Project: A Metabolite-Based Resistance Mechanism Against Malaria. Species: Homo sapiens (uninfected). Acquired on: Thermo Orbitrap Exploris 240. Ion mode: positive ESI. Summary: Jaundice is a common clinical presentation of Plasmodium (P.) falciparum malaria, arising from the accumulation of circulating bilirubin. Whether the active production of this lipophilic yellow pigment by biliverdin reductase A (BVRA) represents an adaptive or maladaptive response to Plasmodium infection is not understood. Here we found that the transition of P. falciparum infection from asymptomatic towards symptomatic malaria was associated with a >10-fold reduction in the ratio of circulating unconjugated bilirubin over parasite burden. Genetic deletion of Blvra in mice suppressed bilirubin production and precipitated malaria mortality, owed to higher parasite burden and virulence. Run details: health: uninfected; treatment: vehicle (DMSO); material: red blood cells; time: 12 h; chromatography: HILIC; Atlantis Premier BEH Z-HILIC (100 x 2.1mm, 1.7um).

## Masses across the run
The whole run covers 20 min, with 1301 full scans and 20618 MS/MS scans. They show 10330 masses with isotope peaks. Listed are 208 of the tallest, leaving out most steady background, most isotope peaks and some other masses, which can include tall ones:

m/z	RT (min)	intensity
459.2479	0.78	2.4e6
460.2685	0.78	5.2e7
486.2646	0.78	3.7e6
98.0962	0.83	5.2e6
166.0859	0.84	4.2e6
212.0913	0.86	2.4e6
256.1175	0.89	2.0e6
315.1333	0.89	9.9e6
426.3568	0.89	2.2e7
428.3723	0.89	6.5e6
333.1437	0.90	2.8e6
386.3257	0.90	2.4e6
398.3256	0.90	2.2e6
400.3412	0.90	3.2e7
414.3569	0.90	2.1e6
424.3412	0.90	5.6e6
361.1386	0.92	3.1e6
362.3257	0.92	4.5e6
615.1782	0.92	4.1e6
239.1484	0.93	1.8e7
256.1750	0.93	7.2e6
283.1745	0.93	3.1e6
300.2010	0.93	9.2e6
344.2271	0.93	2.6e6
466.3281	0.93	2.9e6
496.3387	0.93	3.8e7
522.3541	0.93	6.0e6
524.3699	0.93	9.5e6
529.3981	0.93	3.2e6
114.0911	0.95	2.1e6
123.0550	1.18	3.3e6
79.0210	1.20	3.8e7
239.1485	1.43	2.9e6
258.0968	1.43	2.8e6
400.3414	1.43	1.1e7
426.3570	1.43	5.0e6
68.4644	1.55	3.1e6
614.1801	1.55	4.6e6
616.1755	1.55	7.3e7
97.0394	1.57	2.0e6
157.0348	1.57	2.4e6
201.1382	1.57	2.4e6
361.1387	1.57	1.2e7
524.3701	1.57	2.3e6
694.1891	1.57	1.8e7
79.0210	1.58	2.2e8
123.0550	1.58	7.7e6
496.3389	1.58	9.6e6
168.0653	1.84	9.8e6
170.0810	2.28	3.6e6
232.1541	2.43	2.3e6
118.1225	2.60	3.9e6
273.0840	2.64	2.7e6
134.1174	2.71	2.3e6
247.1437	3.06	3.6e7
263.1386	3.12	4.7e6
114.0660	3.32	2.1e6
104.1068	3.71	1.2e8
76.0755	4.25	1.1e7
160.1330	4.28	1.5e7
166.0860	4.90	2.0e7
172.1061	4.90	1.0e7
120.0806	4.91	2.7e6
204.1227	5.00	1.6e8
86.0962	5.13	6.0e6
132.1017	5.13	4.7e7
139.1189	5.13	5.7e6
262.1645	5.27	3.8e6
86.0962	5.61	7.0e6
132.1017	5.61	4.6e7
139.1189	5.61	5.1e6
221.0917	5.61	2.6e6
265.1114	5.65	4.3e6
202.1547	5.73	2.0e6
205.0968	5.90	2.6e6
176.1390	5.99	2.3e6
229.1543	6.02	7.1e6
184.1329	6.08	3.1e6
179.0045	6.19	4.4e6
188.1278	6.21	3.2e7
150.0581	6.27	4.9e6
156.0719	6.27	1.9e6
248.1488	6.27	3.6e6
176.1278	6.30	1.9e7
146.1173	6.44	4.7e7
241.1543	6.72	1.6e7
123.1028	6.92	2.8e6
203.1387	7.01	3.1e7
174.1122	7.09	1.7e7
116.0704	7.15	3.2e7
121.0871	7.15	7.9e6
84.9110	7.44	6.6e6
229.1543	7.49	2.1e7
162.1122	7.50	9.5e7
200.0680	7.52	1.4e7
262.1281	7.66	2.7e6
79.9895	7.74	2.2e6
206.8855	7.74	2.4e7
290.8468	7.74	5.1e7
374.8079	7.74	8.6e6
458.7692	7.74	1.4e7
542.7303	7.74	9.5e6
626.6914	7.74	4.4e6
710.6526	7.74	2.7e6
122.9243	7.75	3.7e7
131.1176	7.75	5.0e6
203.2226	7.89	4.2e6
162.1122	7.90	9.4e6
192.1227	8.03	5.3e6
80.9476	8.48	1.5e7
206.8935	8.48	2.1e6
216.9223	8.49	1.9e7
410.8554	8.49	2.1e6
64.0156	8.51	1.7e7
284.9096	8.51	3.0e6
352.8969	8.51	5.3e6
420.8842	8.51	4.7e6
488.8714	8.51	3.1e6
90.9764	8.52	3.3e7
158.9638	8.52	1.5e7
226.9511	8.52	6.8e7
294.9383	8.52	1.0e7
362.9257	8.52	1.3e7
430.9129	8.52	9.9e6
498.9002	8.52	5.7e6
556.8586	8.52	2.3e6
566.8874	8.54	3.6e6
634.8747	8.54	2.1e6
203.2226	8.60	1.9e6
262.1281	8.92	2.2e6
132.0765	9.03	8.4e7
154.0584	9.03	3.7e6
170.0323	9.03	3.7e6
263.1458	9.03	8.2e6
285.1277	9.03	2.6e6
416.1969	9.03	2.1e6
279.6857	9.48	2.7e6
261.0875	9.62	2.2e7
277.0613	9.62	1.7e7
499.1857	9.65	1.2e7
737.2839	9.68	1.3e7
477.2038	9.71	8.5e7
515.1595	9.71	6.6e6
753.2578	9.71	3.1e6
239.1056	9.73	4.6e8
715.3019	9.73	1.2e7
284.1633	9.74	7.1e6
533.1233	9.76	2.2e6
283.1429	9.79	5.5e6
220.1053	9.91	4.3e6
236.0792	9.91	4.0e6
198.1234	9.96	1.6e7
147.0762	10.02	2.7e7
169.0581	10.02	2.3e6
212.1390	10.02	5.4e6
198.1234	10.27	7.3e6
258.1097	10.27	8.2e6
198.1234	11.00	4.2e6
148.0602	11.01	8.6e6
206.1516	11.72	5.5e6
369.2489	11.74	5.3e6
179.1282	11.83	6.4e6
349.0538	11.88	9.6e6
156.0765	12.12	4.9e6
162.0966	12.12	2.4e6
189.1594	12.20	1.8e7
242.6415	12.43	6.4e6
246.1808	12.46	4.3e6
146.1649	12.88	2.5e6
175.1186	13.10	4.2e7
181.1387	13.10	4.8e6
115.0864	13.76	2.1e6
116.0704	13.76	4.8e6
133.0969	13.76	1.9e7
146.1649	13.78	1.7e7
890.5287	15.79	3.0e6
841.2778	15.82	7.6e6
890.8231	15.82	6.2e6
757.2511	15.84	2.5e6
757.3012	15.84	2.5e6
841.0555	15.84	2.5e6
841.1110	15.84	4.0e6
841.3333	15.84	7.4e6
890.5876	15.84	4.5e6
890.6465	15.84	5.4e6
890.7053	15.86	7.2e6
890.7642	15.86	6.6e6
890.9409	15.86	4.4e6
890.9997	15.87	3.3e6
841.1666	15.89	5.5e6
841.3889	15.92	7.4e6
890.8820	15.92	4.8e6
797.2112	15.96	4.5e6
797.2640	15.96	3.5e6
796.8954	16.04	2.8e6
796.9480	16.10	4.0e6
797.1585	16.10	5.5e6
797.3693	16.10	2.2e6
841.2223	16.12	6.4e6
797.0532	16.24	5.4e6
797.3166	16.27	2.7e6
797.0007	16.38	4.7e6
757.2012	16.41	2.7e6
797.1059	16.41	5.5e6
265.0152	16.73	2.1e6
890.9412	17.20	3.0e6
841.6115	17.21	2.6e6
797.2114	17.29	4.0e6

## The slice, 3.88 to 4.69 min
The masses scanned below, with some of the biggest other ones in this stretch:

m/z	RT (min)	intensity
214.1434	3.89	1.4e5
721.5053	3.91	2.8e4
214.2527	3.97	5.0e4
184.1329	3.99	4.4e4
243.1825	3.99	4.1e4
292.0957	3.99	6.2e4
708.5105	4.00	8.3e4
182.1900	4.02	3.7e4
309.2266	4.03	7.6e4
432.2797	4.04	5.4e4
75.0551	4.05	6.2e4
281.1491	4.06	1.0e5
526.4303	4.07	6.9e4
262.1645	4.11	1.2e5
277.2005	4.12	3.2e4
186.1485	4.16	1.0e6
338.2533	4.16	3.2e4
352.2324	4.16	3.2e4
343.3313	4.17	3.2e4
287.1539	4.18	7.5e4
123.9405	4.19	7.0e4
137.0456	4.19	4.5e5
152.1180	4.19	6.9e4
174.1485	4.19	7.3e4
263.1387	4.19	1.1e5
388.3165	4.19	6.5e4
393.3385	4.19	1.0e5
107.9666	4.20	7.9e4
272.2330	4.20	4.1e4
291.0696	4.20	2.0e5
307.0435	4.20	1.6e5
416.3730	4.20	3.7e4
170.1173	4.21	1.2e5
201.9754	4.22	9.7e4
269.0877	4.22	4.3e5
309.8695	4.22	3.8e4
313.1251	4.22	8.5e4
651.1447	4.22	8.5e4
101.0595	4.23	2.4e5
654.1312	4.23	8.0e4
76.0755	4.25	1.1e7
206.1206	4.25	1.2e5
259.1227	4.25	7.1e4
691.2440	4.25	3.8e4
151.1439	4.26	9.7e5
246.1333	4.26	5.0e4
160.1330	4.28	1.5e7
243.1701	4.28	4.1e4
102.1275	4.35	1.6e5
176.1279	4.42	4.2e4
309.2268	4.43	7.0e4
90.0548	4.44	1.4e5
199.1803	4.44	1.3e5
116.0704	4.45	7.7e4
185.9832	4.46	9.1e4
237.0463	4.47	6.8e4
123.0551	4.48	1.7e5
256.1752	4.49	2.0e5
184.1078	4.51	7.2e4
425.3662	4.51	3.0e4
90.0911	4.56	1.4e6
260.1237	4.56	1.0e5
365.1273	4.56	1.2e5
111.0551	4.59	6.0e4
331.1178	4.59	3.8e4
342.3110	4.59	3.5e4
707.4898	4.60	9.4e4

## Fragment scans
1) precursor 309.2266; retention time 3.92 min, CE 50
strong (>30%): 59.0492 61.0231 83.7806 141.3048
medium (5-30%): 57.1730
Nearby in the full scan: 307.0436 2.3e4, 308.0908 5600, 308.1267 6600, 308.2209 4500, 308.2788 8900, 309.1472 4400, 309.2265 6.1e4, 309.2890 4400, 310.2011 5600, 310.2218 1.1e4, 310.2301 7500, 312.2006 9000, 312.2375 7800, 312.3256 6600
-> Ion formula C15H33O6+; adduct and structure open. A better scan would help confirm this. Some main peaks are unassigned, so the spectrum may be mixed.

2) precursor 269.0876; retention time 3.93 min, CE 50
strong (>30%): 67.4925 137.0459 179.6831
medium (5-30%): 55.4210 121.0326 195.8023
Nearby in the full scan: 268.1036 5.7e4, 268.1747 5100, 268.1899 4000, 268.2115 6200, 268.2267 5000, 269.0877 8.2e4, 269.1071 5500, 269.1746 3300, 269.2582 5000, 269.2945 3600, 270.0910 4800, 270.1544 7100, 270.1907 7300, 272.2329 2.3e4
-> Ion formula probably C10H13N4O5+. Some main peaks are unassigned, so the spectrum may be mixed.

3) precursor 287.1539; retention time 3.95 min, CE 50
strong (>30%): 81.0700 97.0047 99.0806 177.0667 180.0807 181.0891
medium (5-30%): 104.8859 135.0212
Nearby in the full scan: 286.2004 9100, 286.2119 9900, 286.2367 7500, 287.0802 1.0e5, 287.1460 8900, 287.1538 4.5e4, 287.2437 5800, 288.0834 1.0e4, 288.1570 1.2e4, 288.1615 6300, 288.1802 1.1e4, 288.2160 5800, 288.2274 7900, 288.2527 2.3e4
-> Low-mass fragments fit 99.0806 C6H11O+, 81.0700 C6H9+. The spectrum may be mixed.

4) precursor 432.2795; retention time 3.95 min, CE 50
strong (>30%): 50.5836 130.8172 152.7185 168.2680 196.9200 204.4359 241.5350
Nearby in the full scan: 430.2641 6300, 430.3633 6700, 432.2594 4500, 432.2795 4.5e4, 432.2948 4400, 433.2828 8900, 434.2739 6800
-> Ion formula probably C18H42NO10+. A better scan would help confirm this. Some main peaks are unassigned, so the spectrum may be mixed.

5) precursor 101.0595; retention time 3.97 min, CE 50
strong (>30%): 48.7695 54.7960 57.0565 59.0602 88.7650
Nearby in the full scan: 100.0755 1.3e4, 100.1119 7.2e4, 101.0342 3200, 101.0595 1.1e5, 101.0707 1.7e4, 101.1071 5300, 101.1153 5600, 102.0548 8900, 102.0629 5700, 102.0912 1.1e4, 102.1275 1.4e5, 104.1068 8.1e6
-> Ion formula C5H9O2+; adduct and structure open. A better scan would help confirm this. Some main peaks are unassigned, so the spectrum may be mixed.

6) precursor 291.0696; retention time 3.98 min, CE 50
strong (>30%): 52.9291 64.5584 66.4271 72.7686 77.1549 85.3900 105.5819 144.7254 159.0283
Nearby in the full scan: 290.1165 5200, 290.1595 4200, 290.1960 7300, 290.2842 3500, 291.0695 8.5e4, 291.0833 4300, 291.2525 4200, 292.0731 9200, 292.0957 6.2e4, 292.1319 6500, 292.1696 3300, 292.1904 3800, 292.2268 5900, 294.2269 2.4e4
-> Appears at about the same time as scan 2, and the two masses fit one molecule, C10H12N4O5, as [M+H]+ there and [M+Na]+ here. That would make the ion C10H12N4NaO5+.

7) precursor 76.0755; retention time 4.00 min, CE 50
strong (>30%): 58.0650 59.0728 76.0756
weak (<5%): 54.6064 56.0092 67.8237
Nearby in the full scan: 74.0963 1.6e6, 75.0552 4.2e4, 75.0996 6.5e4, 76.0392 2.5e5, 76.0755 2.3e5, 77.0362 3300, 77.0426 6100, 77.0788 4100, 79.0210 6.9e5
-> Ion C3H10NO+, likely [M+H]+ of C3H9NO; structure open. The spectrum may be mixed.
Chance of each structure: Trimethylamine N-oxide, C[N+](C)(C)[O-] as [M+H]+: 0.37; Hydroxytrimethylaminium, C[N+](C)(C)O as [M]+: 0.05; N-methylethanamine oxide, CC[NH+](C)[O-] as [M+H]+: 0.03; none of these: 0.55
Peak formulas, by exact mass: m/z 58.0650 C3H8N+ (loss of H2O); m/z 76.0756 C3H10NO+ precursor

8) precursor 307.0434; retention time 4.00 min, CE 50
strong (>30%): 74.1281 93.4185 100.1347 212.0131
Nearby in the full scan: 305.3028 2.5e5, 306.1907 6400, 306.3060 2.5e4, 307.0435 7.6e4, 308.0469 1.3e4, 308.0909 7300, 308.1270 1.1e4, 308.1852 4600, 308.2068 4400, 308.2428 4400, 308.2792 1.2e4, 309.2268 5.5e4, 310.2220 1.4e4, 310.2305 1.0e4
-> Appears at about the same time as scan 2, and together they fit one molecule, C10H12N4O5, as [M+H]+ there and [M+K]+ here. That would make the ion C10H12KN4O5+.

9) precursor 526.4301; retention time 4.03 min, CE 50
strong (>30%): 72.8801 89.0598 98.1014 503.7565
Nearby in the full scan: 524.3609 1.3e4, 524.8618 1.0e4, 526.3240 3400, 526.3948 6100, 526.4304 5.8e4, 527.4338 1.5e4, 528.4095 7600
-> Ion formula probably C27H60NO8+. A better scan would help confirm this. Some main peaks are unassigned, so the spectrum may be mixed.

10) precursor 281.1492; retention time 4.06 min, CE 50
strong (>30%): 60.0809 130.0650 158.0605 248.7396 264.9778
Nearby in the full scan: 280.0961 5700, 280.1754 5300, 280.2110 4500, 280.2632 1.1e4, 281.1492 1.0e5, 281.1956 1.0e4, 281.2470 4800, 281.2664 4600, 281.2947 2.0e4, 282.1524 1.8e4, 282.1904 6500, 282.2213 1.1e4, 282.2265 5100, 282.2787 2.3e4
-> Ion formula probably C14H21N2O4+. Another ion of the same compound would help confirm this.

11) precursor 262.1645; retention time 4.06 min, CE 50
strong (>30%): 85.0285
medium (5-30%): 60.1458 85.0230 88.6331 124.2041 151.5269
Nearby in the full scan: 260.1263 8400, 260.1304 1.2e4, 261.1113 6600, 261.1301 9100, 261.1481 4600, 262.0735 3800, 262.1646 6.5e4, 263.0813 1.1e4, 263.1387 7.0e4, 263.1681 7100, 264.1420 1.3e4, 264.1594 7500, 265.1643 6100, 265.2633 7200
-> Ion formula C12H24NO5+; adduct and structure open. A better scan would help confirm this. Some main peaks are unassigned, so the spectrum may be mixed.

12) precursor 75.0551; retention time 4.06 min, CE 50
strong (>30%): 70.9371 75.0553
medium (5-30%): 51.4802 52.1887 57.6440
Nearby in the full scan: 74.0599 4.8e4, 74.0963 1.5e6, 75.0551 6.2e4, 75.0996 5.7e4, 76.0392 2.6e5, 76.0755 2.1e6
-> Ion formula C2H7N2O+; adduct and structure open. A better scan would help confirm this. The spectrum may be mixed.

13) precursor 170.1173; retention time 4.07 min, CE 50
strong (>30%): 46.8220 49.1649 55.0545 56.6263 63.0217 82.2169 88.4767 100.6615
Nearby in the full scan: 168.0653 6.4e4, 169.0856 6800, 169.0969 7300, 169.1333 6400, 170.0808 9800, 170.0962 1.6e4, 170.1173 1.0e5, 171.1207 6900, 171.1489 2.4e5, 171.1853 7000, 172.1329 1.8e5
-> Ion formula C9H16NO2+; adduct and structure open. A better scan would help confirm this. Some main peaks are unassigned, so the spectrum may be mixed.

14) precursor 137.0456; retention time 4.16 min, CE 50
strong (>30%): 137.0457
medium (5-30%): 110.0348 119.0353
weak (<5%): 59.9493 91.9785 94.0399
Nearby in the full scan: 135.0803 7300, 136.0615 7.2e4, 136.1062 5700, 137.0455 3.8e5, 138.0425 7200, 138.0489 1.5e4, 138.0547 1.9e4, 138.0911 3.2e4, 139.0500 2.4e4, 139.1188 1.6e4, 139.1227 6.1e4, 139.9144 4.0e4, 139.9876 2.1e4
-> This mass peaks at the same time as that of scan 2, which has this ion among its fragments, so it may be a piece broken off in the ion source. Without that clue: Ion C5H5N4O+, likely [M+H]+ of C5H4N4O; structure open.
Chance of each structure for C5H4N4O [M+H]+: Hypoxanthine, Oc1ncnc2nc[nH]c12: 0.37; Allopurinol, Oc1ncnc2n[nH]cc12: 0.05; 7-hydroxypurine, On1cnc2ncncc21: 0.03; none of these: 0.55
Peak formulas, by exact mass: m/z 94.0399 C4H4N3+ (loss of HNCO); m/z 110.0348 C4H4N3O+ (loss of HCN); m/z 119.0353 C5H3N4+ (loss of H2O); m/z 137.0457 C5H5N4O+ precursor

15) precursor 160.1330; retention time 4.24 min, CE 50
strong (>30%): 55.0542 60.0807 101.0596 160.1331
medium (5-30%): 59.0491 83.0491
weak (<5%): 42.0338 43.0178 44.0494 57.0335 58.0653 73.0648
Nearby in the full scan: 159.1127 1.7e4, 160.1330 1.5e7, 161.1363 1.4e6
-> Ion formula C8H18NO2+; adduct and structure open.
Peak formulas, by exact mass: m/z 43.0178 C2H3O+; m/z 55.0542 C4H7+; m/z 59.0491 C3H7O+; m/z 60.0807 C3H10N+; m/z 83.0491 C5H7O+; m/z 101.0596 C5H9O2+ (loss of C3H9N); m/z 160.1331 C8H18NO2+ precursor

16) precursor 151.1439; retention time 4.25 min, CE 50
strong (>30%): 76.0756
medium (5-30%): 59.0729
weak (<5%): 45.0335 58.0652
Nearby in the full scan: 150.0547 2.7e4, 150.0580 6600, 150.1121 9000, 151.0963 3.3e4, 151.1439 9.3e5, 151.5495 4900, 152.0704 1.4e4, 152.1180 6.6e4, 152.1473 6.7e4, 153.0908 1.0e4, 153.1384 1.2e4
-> This mass peaks at the same time as that of scan 7, and the two masses fit one molecule, C3H9NO, as [M+H]+ there and [2M+H]+ here. The ion is then C6H19N2O2+.
Peak formulas, by exact mass: m/z 58.0652 C3H8N+; m/z 76.0756 C3H10NO+ (loss of C3H9NO)

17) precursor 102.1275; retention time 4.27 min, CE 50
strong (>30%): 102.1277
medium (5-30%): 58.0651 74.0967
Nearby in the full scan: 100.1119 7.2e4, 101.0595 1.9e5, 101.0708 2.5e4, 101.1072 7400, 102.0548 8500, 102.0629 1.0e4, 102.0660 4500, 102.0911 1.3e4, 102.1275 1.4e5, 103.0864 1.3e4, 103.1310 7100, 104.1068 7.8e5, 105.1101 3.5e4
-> Ion C6H16N+, likely [M+H]+ of C6H15N; structure open. Likely class: Organonitrogen compounds.
Chance of each structure for C6H15N [M+H]+: Triethylamine, CCN(CC)CC: 0.45; none of these: 0.55
Peak formulas, by exact mass: m/z 58.0651 C3H8N+ (loss of C3H8); m/z 74.0967 C4H12N+ (loss of C2H4); m/z 102.1277 C6H16N+ precursor

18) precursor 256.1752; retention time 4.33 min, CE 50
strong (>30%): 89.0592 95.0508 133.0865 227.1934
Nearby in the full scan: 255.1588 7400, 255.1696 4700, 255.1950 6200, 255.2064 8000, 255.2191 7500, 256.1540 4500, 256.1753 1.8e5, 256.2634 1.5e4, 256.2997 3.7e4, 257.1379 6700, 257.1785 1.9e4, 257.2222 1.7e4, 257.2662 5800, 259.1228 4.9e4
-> Ion formula C10H26NO6+; adduct and structure open. Another ion of the same compound would help confirm this.
Peak formulas, by exact mass: m/z 89.0592 C4H9O2+; m/z 133.0865 C6H13O3+

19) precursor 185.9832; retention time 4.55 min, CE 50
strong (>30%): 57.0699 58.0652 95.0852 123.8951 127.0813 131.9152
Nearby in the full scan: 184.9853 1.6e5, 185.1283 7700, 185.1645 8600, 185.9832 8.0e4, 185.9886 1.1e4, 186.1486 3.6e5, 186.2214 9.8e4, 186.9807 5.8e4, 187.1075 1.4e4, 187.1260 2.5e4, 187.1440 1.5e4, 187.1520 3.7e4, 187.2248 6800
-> Likely inorganic or metal-containing ion. A better scan would help confirm this. The spectrum may be mixed.

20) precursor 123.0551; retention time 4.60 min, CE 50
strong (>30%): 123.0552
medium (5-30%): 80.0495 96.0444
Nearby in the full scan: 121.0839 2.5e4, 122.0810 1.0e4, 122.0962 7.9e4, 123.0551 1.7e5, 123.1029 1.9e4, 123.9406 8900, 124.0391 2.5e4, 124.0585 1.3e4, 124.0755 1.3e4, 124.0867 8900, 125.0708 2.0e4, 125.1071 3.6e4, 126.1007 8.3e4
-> [M+H]+ of C6H6N2O; a weak lead is Nicotinamide, NC(=O)c1cccnc1 or something close to it. Likely class: Pyridines and derivatives.
Chance of each structure for C6H6N2O [M+H]+: Nicotinamide, NC(=O)c1cccnc1: 0.47; Isonicotinamide, NC(=O)c1ccncc1: 0.08; none of these: 0.45
Peak formulas, by exact mass: m/z 80.0495 C5H6N+ (loss of HNCO); m/z 96.0444 C5H6NO+ (loss of HCN); m/z 123.0552 C6H7N2O+ precursor

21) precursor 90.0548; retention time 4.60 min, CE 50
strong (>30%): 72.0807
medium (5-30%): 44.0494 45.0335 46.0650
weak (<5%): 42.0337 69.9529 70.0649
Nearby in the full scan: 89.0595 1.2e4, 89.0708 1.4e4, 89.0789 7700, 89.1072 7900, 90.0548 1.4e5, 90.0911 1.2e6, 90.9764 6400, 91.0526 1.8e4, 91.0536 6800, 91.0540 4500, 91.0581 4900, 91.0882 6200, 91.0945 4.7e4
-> Ion C3H8NO2+, likely [M+H]+ of C3H7NO2; structure open. The spectrum may be mixed.

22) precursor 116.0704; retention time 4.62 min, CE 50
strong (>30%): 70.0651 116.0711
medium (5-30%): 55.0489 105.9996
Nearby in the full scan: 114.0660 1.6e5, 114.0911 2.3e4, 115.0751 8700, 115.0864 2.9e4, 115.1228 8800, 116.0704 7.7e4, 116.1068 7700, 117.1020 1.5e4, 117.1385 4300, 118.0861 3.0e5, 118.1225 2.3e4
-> Ion C5H10NO2+, likely [M+H]+ of C5H9NO2; structure open. Likely class: Carboxylic acids and derivatives.
Chance of each structure for C5H9NO2 [M+H]+: Proline, O=C(O)C1CCCN1: 0.37; none of these: 0.63
Peak formulas, by exact mass: m/z 70.0651 C4H8N+ (loss of CH2O2); m/z 116.0711 C5H10NO2+ precursor

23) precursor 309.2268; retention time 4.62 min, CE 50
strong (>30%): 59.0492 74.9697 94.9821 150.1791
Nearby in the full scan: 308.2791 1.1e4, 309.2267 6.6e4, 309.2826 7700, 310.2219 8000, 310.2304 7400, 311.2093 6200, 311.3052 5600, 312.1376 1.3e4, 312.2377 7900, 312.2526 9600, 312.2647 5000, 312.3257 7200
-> Ion formula probably C15H33O6+. Some main peaks are unassigned, so the spectrum may be mixed.

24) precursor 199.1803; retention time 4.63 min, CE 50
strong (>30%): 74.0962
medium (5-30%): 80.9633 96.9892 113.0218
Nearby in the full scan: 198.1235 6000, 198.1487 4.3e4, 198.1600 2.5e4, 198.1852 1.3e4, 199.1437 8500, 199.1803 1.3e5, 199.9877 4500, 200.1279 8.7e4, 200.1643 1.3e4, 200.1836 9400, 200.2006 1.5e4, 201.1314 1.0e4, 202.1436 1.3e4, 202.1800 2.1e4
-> Ion C11H23N2O+, likely [M+H]+ of C11H22N2O; structure open.
Chance of each structure for C11H22N2O [M+H]+: 1-butyl-3-cyclohexylurea, CCCCNC(=O)NC1CCCCC1: 0.14; none of these: 0.86
Peak formulas, by exact mass: m/z 74.0962 C4H12N+

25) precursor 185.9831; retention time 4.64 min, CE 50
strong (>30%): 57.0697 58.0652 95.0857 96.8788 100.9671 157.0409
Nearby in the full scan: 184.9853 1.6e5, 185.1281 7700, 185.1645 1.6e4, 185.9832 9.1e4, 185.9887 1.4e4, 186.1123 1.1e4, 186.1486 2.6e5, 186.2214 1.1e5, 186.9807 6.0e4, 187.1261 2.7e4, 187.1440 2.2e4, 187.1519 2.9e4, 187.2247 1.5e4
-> Likely inorganic or metal-containing ion. A better scan would help confirm this. The spectrum may be mixed.

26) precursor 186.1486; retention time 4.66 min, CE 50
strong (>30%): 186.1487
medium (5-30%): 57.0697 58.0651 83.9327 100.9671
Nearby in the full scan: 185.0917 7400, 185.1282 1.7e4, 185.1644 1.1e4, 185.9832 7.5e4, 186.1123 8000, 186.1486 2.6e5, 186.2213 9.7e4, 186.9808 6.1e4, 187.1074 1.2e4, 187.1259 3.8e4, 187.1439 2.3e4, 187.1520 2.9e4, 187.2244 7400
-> Ion formula probably C10H20NO2+.
Peak formulas, by exact mass: m/z 57.0697 C4H9+; m/z 58.0651 C3H8N+; m/z 186.1487 C10H20NO2+ precursor

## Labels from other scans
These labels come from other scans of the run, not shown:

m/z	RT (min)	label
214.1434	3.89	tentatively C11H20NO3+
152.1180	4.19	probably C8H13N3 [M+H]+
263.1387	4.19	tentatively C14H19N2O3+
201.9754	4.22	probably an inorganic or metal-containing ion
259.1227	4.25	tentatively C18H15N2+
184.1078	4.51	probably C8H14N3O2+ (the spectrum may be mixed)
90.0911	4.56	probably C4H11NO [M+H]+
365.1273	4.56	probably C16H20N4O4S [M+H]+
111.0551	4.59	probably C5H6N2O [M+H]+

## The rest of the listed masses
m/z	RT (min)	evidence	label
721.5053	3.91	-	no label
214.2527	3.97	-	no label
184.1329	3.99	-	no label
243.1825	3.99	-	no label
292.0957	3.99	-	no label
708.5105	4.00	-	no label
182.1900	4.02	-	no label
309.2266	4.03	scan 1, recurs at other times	probably C15H33O6+ (the spectrum may be mixed) (perhaps background, or a peak's tail)
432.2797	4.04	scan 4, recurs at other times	tentatively C18H42NO10+ (the spectrum may be mixed) (perhaps background, or a peak's tail)
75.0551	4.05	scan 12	probably C2H7N2O+ (the spectrum may be mixed)
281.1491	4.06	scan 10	tentatively C14H21N2O4+
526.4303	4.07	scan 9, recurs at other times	tentatively C27H60NO8+ (the spectrum may be mixed) (perhaps background, or a peak's tail)
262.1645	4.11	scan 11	probably C12H24NO5+ (the spectrum may be mixed)
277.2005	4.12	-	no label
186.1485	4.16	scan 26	tentatively C10H20NO2+
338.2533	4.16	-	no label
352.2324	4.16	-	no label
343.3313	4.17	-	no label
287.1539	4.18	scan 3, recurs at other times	no label (perhaps background, or a peak's tail)
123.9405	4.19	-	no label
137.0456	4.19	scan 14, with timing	C5H5N4O+, probably an in-source fragment of the molecule that gives 269.0877 (tentatively C10H12N4O5)
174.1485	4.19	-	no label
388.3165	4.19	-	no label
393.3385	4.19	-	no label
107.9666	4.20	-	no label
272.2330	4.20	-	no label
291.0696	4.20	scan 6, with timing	probably [M+Na]+ of the molecule that gives 269.0877 (tentatively C10H12N4O5)
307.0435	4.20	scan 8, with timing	probably [M+K]+ of the molecule that gives 269.0877 (tentatively C10H12N4O5)
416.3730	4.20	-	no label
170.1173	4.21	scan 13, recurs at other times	probably C9H16NO2+ (the spectrum may be mixed) (perhaps background, or a peak's tail)
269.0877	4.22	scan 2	tentatively C10H13N4O5+ (the spectrum may be mixed), which with 291.0696, 307.0435 and 137.0456 fits [M+H]+ of C10H12N4O5
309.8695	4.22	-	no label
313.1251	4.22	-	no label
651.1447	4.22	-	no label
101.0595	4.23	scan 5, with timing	C5H9O2+, probably an in-source fragment of the molecule that gives 160.1330 (C8H18NO2+)
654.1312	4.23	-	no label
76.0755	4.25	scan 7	probably C3H9NO [M+H]+ (the spectrum may be mixed)
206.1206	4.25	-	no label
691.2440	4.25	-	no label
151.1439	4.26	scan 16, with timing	probably [2M+H]+ of the molecule that gives 76.0755 (C3H9NO)
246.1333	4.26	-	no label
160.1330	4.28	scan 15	C8H18NO2+
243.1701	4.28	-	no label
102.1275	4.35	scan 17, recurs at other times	probably C6H15N [M+H]+ (perhaps background, or a peak's tail)
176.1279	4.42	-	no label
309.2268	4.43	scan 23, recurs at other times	tentatively C15H33O6+ (the spectrum may be mixed) (perhaps background, or a peak's tail)
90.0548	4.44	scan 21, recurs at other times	probably C3H7NO2 [M+H]+ (the spectrum may be mixed) (perhaps background, or a peak's tail)
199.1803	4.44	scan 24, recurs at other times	probably C11H22N2O [M+H]+ (perhaps background, or a peak's tail)
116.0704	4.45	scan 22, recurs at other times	probably C5H9NO2 [M+H]+ (perhaps background, or a peak's tail)
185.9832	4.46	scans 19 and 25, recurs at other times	probably an inorganic or metal-containing ion (perhaps background, or a peak's tail)
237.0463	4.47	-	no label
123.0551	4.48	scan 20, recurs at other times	tentatively Nicotinamide or an isomer, C6H6N2O [M+H]+ (perhaps background, or a peak's tail)
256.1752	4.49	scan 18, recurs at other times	probably C10H26NO6+ (perhaps background, or a peak's tail)
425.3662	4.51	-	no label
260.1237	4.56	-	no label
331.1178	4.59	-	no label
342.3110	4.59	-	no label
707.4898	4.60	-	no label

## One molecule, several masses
- At 4.22 min, 4 masses probably come from one molecule, C10H12N4O5: 269.0877 [M+H]+, 291.0696 [M+Na]+, 307.0435 [M+K]+ and 137.0456 fragment.
- At 4.25 min, 2 masses probably come from one molecule, C3H9NO: 76.0755 [M+H]+ and 151.1439 [2M+H]+.